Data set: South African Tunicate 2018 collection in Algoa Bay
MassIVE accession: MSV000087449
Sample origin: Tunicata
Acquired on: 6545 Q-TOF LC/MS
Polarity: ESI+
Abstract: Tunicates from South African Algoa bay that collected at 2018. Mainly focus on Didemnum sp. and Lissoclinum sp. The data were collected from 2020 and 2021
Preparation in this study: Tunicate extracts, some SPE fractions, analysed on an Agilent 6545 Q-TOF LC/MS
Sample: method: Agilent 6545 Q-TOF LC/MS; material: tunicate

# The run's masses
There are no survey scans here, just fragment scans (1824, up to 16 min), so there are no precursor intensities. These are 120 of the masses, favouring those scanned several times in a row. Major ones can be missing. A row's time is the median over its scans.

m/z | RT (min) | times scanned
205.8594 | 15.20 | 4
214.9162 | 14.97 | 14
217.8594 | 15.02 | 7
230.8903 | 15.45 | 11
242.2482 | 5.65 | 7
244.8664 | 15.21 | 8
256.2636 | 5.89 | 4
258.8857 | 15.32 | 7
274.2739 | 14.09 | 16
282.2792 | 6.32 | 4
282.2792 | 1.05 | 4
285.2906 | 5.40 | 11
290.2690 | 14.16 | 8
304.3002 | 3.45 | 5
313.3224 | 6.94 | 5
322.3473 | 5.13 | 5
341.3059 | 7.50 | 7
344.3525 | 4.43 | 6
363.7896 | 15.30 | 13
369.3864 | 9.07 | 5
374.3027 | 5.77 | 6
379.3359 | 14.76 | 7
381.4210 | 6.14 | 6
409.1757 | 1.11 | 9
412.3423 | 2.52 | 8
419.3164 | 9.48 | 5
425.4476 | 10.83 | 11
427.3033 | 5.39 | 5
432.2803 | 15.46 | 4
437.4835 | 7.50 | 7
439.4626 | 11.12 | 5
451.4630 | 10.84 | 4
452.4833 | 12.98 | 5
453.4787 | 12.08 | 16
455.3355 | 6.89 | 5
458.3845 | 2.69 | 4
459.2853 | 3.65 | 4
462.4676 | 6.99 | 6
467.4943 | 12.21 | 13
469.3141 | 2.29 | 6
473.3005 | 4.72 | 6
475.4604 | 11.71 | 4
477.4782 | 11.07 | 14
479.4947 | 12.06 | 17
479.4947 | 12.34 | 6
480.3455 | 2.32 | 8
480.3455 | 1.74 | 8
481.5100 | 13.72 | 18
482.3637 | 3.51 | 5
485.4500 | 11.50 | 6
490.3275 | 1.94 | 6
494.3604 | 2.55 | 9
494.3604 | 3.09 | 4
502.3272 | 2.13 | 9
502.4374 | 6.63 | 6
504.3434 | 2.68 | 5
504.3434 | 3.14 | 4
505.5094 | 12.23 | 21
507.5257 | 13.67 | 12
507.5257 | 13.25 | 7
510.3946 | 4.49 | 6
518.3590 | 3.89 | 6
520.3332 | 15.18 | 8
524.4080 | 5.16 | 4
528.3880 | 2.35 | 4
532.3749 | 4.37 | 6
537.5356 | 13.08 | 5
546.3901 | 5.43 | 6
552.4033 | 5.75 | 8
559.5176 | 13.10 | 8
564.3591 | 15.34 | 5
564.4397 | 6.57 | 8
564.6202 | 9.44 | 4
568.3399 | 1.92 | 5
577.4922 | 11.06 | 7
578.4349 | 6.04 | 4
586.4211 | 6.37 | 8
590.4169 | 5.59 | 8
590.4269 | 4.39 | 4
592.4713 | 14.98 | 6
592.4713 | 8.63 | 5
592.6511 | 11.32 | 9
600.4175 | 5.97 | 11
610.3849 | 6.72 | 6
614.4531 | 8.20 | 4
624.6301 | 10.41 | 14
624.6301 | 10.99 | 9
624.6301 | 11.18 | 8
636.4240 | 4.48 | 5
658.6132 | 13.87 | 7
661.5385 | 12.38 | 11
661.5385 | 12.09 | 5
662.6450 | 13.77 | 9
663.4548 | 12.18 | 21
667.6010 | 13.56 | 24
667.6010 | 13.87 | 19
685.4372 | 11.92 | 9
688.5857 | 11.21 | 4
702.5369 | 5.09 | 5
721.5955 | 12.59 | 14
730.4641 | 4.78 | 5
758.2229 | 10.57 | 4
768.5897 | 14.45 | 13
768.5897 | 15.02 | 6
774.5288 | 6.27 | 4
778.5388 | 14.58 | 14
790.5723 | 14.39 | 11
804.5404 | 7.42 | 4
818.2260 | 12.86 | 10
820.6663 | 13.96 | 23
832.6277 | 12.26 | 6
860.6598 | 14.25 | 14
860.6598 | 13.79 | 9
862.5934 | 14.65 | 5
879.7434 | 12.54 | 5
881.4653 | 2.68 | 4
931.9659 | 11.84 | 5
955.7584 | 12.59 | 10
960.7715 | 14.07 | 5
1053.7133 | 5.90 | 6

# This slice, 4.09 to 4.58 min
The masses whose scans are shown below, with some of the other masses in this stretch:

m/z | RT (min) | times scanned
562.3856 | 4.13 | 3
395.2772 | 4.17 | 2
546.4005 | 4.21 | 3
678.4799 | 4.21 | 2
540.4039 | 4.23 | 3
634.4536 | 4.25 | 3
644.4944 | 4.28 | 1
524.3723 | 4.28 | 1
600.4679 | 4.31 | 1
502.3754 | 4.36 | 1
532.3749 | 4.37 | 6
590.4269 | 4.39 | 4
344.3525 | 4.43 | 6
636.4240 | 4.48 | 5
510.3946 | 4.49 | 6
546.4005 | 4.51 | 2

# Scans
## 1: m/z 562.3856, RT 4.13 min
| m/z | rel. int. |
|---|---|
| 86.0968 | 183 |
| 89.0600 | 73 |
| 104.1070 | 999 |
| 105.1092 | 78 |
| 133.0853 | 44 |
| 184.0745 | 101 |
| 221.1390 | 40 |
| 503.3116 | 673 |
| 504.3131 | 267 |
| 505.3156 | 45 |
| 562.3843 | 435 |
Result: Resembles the [M+Na]+ spectrum of LPC O-18:0 (m/z 532.3737); the precursor differs by +CH2O. Likely C27H58NO7P, observed as [M+Na]+. Treat the relationship as a lead only.
Assigned peaks:
  562.3843: C27H58NNaO7P+ (precursor)
  503.3116: C24H49NaO7P+ (C3H9N lost)
  104.1070: C5H14NO+
  86.0968: C5H12N+

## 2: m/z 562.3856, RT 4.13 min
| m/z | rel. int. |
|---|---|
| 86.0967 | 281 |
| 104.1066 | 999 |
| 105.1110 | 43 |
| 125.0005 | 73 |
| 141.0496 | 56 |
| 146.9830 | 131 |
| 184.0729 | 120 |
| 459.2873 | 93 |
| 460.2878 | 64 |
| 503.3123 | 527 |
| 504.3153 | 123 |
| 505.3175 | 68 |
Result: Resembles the [M+Na]+ spectrum of LPC O-18:0 (m/z 532.3737); the precursor differs by +CH2O. So [M+Na]+ of C27H58NO7P. The formula is firmer than the structure.
Assigned peaks:
  503.3123: C24H49NaO7P+ (C3H9N lost)
  104.1066: C5H14NO+
  86.0967: C5H12N+

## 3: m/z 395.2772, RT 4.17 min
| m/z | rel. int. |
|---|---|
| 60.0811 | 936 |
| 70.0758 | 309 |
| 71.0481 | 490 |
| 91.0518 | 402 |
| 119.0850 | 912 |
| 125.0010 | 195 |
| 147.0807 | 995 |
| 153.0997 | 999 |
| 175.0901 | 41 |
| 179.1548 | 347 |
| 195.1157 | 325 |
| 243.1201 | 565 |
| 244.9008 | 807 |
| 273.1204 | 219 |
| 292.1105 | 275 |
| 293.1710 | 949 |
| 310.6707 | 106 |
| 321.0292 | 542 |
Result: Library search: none. No confident formula. Low-mass fragments fit 119.0850 C9H11+, 60.0811 C3H10N+.

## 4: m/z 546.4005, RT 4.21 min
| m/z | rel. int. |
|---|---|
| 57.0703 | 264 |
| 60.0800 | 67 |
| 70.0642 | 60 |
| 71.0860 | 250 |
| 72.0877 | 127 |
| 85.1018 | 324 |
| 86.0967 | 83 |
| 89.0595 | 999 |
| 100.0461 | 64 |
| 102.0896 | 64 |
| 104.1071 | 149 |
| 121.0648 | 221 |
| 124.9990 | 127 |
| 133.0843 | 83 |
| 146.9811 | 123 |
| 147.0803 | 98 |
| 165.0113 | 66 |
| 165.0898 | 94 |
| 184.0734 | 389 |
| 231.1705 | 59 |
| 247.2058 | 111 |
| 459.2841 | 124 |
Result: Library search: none. No confident formula. Low-mass fragments fit 121.0648 C8H9O+, 104.1071 C5H14NO+, 89.0595 C4H9O2+, 86.0967 C5H12N+, 85.1018 C6H13+, 71.0860 C5H11+, 57.0703 C4H9+.

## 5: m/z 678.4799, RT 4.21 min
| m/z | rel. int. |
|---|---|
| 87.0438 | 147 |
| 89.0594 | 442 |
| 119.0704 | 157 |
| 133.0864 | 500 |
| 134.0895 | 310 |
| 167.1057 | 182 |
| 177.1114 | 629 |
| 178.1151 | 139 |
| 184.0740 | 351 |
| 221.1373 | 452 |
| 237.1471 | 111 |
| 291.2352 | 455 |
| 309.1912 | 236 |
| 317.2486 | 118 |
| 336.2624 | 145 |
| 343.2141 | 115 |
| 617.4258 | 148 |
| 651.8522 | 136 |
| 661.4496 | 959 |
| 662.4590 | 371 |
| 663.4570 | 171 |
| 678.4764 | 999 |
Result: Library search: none. No confident formula. Low-mass fragments fit 133.0864 C6H13O3+, 119.0704 C5H11O3+, 89.0594 C4H9O2+, 87.0438 C4H7O2+.

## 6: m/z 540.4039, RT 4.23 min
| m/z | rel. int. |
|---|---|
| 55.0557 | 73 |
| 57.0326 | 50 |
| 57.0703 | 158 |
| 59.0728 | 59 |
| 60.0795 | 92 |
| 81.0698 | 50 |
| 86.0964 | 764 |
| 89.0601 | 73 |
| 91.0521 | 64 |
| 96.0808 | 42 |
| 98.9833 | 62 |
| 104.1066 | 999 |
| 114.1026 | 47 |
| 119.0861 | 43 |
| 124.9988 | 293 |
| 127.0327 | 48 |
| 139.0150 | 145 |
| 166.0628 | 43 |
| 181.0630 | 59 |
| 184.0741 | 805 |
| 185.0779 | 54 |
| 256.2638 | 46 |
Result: C27H59NO7P+; most likely C27H58NO7P as [M+H]+. No structure assigned. Class: Glycerophospholipids.
Assigned peaks:
  256.2638: C16H34NO+
  181.0630: C6H14O4P+
  166.0628: C5H13NO3P+
  139.0150: C3H8O4P+
  124.9988: C2H6O4P+
  119.0861: C9H11+
  104.1066: C5H14NO+
  98.9833: H4O4P+
  96.0808: C6H10N+
  86.0964: C5H12N+
  81.0698: C6H9+
  57.0703: C4H9+
  57.0326: C3H5O+

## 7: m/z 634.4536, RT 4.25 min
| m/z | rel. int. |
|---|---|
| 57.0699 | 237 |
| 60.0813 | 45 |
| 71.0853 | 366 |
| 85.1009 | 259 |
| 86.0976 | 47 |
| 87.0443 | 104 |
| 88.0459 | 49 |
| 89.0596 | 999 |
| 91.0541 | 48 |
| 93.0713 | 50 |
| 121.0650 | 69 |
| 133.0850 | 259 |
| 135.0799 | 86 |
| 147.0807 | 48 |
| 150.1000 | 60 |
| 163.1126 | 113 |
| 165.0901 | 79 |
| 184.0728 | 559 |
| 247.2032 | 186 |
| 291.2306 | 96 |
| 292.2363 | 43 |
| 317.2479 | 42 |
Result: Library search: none. No confident formula. Low-mass fragments fit 121.0650 C8H9O+, 89.0596 C4H9O2+, 87.0443 C4H7O2+, 85.1009 C6H13+, 71.0853 C5H11+, 57.0699 C4H9+.

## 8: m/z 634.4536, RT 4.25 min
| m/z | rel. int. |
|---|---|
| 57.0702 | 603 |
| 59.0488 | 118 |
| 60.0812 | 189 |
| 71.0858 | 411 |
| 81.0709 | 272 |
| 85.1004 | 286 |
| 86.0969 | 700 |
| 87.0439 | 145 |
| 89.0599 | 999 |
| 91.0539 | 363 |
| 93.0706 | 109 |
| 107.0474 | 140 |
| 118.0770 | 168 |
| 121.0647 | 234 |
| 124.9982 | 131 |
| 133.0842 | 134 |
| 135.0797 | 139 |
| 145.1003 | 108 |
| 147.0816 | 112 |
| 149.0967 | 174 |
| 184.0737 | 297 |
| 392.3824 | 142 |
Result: Tentative composition C33H64NO10+.
Assigned peaks:
  149.0967: C10H13O+
  145.1003: C11H13+
  135.0797: C9H11O+
  121.0647: C8H9O+
  118.0770: C9H10+•
  93.0706: C7H9+
  91.0539: C7H7+
  89.0599: C4H9O2+
  87.0439: C4H7O2+
  85.1004: C6H13+
  71.0858: C5H11+
  59.0488: C3H7O+
  57.0702: C4H9+

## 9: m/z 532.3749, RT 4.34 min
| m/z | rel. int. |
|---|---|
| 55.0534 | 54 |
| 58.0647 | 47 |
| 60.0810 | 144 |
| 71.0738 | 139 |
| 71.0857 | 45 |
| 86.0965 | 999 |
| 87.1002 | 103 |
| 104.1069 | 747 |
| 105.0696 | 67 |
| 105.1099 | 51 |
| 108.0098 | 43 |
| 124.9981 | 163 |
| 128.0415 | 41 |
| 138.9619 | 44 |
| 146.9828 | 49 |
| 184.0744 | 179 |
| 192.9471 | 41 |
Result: Likely the lipid LPC O-18:0 (C26H56NO6P, [M+Na]+).
Assigned peaks:
  105.0696: C8H9+
  104.1069: C5H14NO+
  86.0965: C5H12N+
  71.0857: C5H11+
  60.0810: C3H10N+
  58.0647: C3H8N+
  55.0534: C4H7+

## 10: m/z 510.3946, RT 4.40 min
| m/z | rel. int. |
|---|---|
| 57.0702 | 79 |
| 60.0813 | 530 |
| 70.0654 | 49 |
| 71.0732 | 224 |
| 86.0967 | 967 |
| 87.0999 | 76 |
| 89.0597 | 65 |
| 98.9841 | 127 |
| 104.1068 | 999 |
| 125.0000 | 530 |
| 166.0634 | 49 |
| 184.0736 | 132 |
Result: C26H57NO6P+; most likely C26H56NO6P as [M+H]+. No structure assigned. Class: Glycerophospholipids.
Assigned peaks:
  166.0634: C5H13NO3P+
  125.0000: C2H6O4P+
  104.1068: C5H14NO+
  98.9841: H4O4P+
  86.0967: C5H12N+
  70.0654: C4H8N+
  60.0813: C3H10N+
  57.0702: C4H9+

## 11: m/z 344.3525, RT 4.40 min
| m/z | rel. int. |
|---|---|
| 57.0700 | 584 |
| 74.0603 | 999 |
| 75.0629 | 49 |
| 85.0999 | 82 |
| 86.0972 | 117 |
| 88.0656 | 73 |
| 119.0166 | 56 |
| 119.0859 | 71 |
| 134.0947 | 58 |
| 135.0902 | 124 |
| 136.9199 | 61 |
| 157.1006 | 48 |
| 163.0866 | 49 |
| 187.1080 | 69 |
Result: Tentative composition C21H46NO2+.
Assigned peaks:
  86.0972: C5H12N+
  74.0603: C3H8NO+
  57.0700: C4H9+

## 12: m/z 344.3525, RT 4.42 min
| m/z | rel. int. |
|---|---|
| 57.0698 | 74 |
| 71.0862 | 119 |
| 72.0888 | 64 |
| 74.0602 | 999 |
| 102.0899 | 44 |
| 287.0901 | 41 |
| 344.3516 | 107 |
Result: C21H46NO2+; most likely C21H45NO2 as [M+H]+. No structure assigned.
Ranked candidates for C21H45NO2 [M+H]+:
  1-amino-3-octadecoxypropan-2-ol, CCCCCCCCCCCCCCCCCCOCC(O)CN, p=0.10
  2-amino-3-octadecoxypropan-1-ol, CCCCCCCCCCCCCCCCCCOCC(N)CO, p=0.04
  none of these, p=0.86
Assigned peaks:
  344.3516: C21H46NO2+ (precursor)
  74.0602: C3H8NO+
  71.0862: C5H11+
  57.0698: C4H9+

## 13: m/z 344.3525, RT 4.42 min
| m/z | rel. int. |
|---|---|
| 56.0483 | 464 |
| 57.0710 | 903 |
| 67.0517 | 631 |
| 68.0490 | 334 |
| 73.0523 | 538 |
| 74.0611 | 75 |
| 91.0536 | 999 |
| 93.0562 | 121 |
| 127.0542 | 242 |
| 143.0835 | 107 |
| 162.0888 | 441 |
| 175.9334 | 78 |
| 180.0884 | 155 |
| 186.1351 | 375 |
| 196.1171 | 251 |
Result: Composition C21H46NO2+; not identified further. This scan alone may not settle the call.

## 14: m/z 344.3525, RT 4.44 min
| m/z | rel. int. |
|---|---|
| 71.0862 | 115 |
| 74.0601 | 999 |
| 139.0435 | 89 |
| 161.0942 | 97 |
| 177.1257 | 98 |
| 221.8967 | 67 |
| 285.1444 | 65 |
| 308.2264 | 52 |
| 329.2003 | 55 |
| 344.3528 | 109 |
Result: Tentative composition C21H46NO2+.
Assigned peaks:
  344.3528: C21H46NO2+ (precursor)
  74.0601: C3H8NO+
  71.0862: C5H11+

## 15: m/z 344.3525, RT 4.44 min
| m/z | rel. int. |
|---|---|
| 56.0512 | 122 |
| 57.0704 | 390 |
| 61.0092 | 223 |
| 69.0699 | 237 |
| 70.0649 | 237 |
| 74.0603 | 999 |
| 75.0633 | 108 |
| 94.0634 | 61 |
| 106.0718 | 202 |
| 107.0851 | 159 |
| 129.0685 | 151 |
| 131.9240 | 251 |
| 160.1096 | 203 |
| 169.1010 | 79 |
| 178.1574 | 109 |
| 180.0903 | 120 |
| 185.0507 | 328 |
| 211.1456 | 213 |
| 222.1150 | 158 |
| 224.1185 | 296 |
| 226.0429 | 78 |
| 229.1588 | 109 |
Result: Composition C21H46NO2+; not identified further. This scan alone may not settle the call. Much of the strong signal is not assigned to this ion.

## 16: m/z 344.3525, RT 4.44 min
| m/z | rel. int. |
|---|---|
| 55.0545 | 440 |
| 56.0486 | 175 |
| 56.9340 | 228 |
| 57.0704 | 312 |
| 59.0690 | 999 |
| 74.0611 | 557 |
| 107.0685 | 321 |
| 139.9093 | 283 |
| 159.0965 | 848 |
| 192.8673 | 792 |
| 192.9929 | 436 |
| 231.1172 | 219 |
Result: Tentative composition C21H46NO2+. This scan alone may not settle the call. Much of the strong signal is not assigned to this ion.

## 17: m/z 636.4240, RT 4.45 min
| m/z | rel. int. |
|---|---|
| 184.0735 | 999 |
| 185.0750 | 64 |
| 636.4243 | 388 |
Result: C32H63NO9P+; most likely C32H62NO9P as [M+H]+. No structure assigned. Class: Glycerophospholipids.

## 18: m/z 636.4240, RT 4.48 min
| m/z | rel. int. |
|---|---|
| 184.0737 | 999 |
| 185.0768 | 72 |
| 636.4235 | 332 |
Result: C32H63NO9P+; most likely C32H62NO9P as [M+H]+. No structure assigned.

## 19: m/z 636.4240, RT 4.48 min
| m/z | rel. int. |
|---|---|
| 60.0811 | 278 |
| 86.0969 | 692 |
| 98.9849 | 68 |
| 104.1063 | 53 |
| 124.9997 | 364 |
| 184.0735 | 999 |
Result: Composition C32H63NO9P+; not identified further.
Assigned peaks:
  124.9997: C2H6O4P+
  104.1063: C5H14NO+
  98.9849: H4O4P+
  86.0969: C5H12N+
  60.0811: C3H10N+

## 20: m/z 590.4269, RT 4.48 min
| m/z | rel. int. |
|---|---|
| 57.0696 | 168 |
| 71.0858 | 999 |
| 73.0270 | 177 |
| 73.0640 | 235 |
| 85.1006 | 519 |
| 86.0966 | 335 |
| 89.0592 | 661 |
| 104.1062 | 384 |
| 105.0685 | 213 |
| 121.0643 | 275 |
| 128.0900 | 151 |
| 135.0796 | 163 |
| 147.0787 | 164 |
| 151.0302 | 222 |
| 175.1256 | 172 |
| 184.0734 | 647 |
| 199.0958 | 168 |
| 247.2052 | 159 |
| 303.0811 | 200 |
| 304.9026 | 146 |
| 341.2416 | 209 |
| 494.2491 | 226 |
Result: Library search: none. No confident formula. Low-mass fragments fit 104.1062 C5H14NO+, 89.0592 C4H9O2+, 86.0966 C5H12N+, 85.1006 C6H13+, 71.0858 C5H11+, 57.0696 C4H9+.

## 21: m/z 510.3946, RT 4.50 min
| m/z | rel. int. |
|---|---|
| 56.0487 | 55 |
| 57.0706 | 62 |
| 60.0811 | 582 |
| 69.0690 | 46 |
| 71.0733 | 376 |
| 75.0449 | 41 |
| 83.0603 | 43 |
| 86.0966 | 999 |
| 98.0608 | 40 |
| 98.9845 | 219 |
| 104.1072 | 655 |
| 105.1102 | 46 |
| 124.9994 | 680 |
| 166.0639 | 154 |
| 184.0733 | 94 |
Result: C26H57NO6P+; most likely C26H56NO6P as [M+H]+. No structure assigned.
Assigned peaks:
  124.9994: C2H6O4P+
  104.1072: C5H14NO+
  98.9845: H4O4P+
  98.0608: C5H8NO+
  86.0966: C5H12N+
  75.0449: C3H7O2+
  69.0690: C5H9+
  60.0811: C3H10N+
  57.0706: C4H9+
  56.0487: C3H6N+

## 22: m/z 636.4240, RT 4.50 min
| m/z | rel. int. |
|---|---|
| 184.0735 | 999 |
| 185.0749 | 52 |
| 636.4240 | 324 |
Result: C32H63NO9P+; most likely C32H62NO9P as [M+H]+. No structure assigned.

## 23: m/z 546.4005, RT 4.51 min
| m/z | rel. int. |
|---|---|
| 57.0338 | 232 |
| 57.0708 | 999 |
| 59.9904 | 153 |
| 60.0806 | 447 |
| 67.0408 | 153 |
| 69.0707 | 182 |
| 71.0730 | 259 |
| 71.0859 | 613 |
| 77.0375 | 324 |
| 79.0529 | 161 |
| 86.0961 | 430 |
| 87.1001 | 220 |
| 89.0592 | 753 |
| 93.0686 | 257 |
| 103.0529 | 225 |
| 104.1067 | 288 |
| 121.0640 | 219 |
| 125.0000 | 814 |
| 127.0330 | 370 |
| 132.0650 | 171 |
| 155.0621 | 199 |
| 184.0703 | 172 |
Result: Composition C29H56NO8+; not identified further. This scan alone may not settle the call.
Assigned peaks:
  121.0640: C8H9O+
  71.0859: C5H11+
  69.0707: C5H9+
  57.0708: C4H9+
  57.0338: C3H5O+

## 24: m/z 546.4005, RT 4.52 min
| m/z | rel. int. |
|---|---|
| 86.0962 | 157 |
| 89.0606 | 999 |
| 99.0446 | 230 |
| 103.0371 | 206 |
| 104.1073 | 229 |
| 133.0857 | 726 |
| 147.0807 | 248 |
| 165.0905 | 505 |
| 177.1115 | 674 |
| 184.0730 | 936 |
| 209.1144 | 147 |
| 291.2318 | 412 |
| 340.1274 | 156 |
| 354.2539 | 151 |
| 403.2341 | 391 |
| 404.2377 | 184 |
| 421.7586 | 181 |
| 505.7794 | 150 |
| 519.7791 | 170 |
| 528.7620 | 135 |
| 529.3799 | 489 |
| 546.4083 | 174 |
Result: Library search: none. No confident formula. Low-mass fragments fit 133.0857 C6H13O3+, 104.1073 C5H14NO+, 99.0446 C5H7O2+, 86.0962 C5H12N+.

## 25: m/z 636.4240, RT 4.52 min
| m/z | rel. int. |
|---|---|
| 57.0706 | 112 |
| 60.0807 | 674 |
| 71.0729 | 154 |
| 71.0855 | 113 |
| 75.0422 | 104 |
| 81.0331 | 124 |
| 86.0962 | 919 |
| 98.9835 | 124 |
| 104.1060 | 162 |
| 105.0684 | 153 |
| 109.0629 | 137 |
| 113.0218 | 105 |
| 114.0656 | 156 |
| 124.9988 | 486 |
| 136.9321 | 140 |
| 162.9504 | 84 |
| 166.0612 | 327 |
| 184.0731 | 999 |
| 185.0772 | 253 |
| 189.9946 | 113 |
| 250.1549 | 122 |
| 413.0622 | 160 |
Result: Likely the lipid PC 24:1;O (C32H62NO9P, [M+H]+).
Assigned peaks:
  124.9988: C2H6O4P+
  104.1060: C5H14NO+
  98.9835: H4O4P+
  86.0962: C5H12N+
  81.0331: C5H5O+
  71.0855: C5H11+
  60.0807: C3H10N+
  57.0706: C4H9+

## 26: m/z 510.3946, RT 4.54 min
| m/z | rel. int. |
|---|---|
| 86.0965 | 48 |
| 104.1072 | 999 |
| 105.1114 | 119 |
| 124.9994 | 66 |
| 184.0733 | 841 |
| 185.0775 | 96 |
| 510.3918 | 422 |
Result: Likely the lipid LPC O-18:0 (C26H56NO6P, [M+H]+).
Assigned peaks:
  510.3918: C26H57NO6P+ (precursor)
  124.9994: C2H6O4P+
  104.1072: C5H14NO+
  86.0965: C5H12N+

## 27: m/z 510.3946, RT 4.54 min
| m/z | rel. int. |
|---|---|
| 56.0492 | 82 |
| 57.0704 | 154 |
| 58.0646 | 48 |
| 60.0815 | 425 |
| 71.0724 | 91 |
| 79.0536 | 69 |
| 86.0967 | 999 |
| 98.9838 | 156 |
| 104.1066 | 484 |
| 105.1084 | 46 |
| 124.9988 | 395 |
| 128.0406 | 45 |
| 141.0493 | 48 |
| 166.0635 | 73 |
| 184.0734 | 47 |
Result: C26H57NO6P+; most likely C26H56NO6P as [M+H]+. No structure assigned.
Assigned peaks:
  166.0635: C5H13NO3P+
  104.1066: C5H14NO+
  98.9838: H4O4P+
  86.0967: C5H12N+
  79.0536: C6H7+
  60.0815: C3H10N+
  58.0646: C3H8N+
  57.0704: C4H9+
  56.0492: C3H6N+

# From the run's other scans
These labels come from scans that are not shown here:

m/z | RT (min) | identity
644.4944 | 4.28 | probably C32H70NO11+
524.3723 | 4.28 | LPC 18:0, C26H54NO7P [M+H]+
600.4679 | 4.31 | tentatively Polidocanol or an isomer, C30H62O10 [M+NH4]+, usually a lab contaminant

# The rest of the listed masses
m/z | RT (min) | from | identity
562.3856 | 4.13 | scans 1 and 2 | probably C27H58NO7P [M+Na]+
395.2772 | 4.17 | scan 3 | unassigned
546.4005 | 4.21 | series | probably a PEG-type polymer or detergent, one of a series 44.026 Da apart in neutral mass
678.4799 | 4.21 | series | probably a PEG-type polymer or detergent, one of a series 44.026 Da apart in neutral mass
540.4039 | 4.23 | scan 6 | probably C27H58NO7P [M+H]+
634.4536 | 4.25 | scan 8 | tentatively C33H64NO10+, in a PEG-type series, so probably a contaminant
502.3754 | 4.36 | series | probably a PEG-type polymer or detergent, one of a series 44.026 Da apart in neutral mass
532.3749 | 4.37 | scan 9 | likely LPC O-18:0, C26H56NO6P [M+Na]+
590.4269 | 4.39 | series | probably a PEG-type polymer or detergent, one of a series 44.026 Da apart in neutral mass
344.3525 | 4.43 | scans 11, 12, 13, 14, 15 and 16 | probably C21H45NO2 [M+H]+
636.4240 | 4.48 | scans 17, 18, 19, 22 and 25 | likely PC 24:1;O, C32H62NO9P [M+H]+
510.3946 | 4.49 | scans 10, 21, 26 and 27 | likely LPC O-18:0, C26H56NO6P [M+H]+
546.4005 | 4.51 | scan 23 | probably C29H56NO8+, in a PEG-type series, so probably a contaminant